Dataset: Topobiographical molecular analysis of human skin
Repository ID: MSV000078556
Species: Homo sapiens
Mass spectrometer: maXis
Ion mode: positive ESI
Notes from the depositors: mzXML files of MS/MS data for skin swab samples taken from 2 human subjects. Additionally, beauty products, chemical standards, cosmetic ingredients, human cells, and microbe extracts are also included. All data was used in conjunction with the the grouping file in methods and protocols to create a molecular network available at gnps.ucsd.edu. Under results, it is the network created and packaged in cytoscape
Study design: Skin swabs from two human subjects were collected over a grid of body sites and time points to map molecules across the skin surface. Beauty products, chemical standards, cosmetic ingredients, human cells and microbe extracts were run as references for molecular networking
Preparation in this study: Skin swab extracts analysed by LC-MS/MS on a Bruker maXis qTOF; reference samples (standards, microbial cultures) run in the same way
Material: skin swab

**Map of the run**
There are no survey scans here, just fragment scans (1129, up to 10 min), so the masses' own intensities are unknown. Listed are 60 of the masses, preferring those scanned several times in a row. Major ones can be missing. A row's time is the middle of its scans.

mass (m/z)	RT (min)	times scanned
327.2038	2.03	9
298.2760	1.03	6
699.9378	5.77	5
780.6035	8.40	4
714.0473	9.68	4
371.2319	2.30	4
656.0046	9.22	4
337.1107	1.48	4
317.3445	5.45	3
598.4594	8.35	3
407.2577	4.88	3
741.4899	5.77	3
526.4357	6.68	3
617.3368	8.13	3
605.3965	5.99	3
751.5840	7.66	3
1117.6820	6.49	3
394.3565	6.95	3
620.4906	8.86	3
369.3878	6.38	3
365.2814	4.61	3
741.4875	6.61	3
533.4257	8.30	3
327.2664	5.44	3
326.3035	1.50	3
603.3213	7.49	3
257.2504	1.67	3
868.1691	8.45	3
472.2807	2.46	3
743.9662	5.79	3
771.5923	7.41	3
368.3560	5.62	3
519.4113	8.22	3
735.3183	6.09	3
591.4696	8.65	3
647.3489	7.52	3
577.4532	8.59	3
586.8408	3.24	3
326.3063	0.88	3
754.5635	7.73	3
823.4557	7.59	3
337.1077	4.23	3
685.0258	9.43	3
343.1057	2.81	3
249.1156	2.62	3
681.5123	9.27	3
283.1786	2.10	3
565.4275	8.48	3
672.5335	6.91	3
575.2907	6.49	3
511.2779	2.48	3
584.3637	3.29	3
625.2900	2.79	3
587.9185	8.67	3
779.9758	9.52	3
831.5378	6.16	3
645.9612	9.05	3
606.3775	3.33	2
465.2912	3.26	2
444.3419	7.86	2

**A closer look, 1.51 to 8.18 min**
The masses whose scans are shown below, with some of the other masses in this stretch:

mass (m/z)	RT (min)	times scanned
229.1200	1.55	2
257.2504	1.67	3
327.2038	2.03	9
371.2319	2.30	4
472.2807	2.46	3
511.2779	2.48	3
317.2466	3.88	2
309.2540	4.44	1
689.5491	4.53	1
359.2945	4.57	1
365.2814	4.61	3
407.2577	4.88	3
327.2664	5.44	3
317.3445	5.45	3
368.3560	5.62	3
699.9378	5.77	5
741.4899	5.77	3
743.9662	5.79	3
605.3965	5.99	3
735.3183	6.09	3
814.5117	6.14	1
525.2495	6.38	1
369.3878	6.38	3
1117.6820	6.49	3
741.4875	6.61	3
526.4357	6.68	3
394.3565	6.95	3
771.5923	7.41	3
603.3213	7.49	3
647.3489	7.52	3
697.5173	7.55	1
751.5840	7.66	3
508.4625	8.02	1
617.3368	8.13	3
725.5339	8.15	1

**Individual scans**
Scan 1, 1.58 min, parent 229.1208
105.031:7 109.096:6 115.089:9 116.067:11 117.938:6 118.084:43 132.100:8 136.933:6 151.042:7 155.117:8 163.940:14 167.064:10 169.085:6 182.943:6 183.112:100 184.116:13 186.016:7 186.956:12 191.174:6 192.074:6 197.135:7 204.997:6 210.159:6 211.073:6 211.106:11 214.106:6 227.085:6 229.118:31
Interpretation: [M+H]+ of C10H16N2O4; a weak lead is Pyroglutamylvaline, CC(C)C(NC(=O)C1CCC(=O)N1)C(=O)O or something close to it.
Assigned peaks: 105.031: C7H5O+ | 118.084: C5H12NO2+ | 132.100: C6H14NO2+ (loss of C4H3NO2) | 155.117: C8H15N2O+ (loss of C2H2O3) | 169.085: C9H13O3+ (loss of CH4N2O) | 183.112: C9H15N2O2+ (loss of CH2O2) | 211.106: C10H15N2O3+ (loss of H2O) | 229.118: C10H17N2O4+ precursor
Structure candidates for C10H16N2O4 [M+H]+, most likely first: Pyroglutamylvaline, CC(C)C(NC(=O)C1CCC(=O)N1)C(=O)O 43% | other 57%

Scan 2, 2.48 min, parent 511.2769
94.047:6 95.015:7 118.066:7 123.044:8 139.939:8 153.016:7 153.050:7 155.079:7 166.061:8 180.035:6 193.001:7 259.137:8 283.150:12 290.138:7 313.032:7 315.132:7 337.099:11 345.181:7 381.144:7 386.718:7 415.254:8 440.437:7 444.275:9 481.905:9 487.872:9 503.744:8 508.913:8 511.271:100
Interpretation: Best ion formula, uncertain: C21H44NaO12+. Another ion of the same compound would help confirm this.

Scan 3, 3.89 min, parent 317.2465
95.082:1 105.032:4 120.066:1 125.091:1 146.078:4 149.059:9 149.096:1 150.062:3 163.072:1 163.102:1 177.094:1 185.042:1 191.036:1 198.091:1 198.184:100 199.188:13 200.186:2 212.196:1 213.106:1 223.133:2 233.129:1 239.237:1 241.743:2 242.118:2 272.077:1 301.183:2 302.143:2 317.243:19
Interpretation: [M+H]+ of C16H32N2O4, probably 2-[2-(decanoylamino)ethyl-(2-hydroxyethyl)amino]acetic acid, CCCCCCCCCC(=O)NCCN(CCO)CC(=O)O. Class: Carboxylic acids and derivatives.
Assigned peaks: 105.032: C7H5O+ | 149.059: C9H9O2+ | 198.184: C12H24NO+ (piece *CCNC(=O)CCCCCCCCC) | 317.243: C16H33N2O4+ precursor
Structure candidates for C16H32N2O4 [M+H]+, most likely first: 2-[2-(decanoylamino)ethyl-(2-hydroxyethyl)amino]acetic acid, CCCCCCCCCC(=O)NCCN(CCO)CC(=O)O 74% | other 26%

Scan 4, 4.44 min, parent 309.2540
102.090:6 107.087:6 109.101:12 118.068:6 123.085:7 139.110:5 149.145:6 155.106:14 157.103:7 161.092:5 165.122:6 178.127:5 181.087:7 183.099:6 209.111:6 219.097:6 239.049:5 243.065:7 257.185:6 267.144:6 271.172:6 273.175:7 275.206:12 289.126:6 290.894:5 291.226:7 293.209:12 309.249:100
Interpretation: Best ion formula, uncertain: C16H34N2NaO2+. Another ion of the same compound would help confirm this.

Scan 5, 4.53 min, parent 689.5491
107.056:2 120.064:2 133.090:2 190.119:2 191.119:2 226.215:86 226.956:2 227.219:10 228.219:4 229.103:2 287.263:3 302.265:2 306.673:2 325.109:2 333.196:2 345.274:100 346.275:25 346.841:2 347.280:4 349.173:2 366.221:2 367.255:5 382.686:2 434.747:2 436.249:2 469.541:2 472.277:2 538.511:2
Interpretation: Best ion formula, uncertain: C36H73N4O8+.
Assigned peaks: 226.215: C14H28NO+

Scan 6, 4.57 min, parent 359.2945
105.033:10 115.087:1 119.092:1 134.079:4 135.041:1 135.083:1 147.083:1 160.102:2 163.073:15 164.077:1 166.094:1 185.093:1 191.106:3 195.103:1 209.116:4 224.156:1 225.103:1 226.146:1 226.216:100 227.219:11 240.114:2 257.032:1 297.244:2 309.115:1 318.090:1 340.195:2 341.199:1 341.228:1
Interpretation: Best ion formula, uncertain: C19H39N2O4+.
Assigned peaks: 105.033: C7H5O+ | 134.079: C5H12NO3+ | 163.073: C10H11O2+ | 226.216: C14H28NO+

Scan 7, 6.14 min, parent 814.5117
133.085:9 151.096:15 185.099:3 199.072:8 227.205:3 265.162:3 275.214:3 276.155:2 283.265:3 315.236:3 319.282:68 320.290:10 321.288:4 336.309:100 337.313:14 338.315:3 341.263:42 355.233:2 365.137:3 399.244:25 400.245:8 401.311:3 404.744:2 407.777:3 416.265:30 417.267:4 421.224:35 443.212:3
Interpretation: Best ion formula, uncertain: C36H82NO14P2+. Another ion of the same compound would help confirm this.
Assigned peaks: 133.085: C6H13O3+ | 151.096: C6H15O4+ | 199.072: C6H16O5P+ | 319.282: C18H39O4+ | 320.290: C21H38NO+ | 341.263: C20H37O4+

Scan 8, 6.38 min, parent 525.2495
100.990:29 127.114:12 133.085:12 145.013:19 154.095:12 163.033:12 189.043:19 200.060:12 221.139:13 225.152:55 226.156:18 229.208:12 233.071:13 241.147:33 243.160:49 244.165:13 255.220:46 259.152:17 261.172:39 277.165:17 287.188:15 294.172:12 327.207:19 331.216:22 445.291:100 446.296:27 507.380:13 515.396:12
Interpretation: Best ion formula, uncertain: C22H46KO9S+. Another ion of the same compound would help confirm this.

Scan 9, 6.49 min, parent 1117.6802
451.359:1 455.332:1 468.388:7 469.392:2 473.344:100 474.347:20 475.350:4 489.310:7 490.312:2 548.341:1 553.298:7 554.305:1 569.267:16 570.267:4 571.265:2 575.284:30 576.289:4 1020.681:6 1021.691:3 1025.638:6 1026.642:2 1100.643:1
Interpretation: Best ion formula, uncertain: C58H101O20+.
Assigned peaks: 489.310: C36H41O+ | 1025.638: C55H93O17+ (loss of C3H8O3)

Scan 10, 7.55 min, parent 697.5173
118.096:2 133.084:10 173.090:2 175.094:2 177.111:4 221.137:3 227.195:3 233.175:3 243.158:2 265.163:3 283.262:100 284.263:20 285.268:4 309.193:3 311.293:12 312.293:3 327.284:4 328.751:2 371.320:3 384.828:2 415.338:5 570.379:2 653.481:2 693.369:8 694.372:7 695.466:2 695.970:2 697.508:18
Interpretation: [M+H]+ of C36H72O12; a weak lead is CCCCCCCCCCCCCCCC(=O)OCCOCCOCCOCCOCCOCCOCCOCCOCCOCCO or something close to it.
Assigned peaks: 133.084: C6H13O3+ | 177.111: C8H17O4+ | 283.262: C18H35O2+ | 311.293: C20H39O2+ | 327.284: C20H39O3+ | 415.338: C24H47O5+ | 697.508: C36H73O12+ precursor

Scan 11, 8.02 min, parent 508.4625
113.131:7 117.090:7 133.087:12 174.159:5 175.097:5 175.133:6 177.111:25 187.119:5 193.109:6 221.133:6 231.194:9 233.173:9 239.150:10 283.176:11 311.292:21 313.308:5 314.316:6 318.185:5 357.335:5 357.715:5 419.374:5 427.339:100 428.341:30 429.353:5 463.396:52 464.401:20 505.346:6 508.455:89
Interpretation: Best ion formula, uncertain: C28H62NO6+.

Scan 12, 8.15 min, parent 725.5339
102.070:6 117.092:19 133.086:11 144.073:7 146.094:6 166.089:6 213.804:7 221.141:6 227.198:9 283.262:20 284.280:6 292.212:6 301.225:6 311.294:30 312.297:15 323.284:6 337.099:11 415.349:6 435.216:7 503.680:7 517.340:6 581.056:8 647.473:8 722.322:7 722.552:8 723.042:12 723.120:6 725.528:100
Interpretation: Best ion formula, uncertain: C38H77O12+. A better scan would help confirm this.

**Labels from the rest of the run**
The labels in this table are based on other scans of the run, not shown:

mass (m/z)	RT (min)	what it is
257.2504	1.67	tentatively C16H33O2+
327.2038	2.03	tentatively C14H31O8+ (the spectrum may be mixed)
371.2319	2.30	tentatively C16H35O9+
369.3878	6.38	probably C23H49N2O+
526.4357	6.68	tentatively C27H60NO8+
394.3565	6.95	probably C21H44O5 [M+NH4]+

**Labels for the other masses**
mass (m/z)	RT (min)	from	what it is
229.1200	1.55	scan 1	tentatively Pyroglutamylvaline or an isomer, C10H16N2O4 [M+H]+
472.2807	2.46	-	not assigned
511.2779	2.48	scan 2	tentatively C21H44NaO12+
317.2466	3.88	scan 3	likely 2-[2-(decanoylamino)ethyl-(2-hydroxyethyl)amino]acetic acid, C16H32N2O4 [M+H]+, usually a lab contaminant
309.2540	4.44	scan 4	tentatively C16H34N2NaO2+
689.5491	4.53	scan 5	tentatively C36H73N4O8+
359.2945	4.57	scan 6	tentatively C19H39N2O4+
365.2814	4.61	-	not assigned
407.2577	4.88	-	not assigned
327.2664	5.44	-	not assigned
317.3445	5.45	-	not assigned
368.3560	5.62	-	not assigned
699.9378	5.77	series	likely an ethoxylated polymer, in a series with steps of C2H4O
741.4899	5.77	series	likely an ethoxylated polymer, in a series with steps of C2H4O
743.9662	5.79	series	likely an ethoxylated polymer, in a series with steps of C2H4O
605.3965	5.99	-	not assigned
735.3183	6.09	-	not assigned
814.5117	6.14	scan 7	tentatively C36H82NO14P2+
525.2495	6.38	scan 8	tentatively C22H46KO9S+
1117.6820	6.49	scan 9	tentatively C58H101O20+
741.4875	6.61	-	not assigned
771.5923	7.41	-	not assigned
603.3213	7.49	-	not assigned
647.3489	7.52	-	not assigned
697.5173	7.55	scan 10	tentatively CCCCCCCCCCCCCCCC(=O)OCCOCCOCCOCCOCCOCCOCCOCCOCCOCCO or an isomer, C36H72O12 [M+H]+, usually a lab contaminant
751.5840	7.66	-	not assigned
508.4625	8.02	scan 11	tentatively C28H62NO6+
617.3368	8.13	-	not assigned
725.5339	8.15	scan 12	tentatively C38H77O12+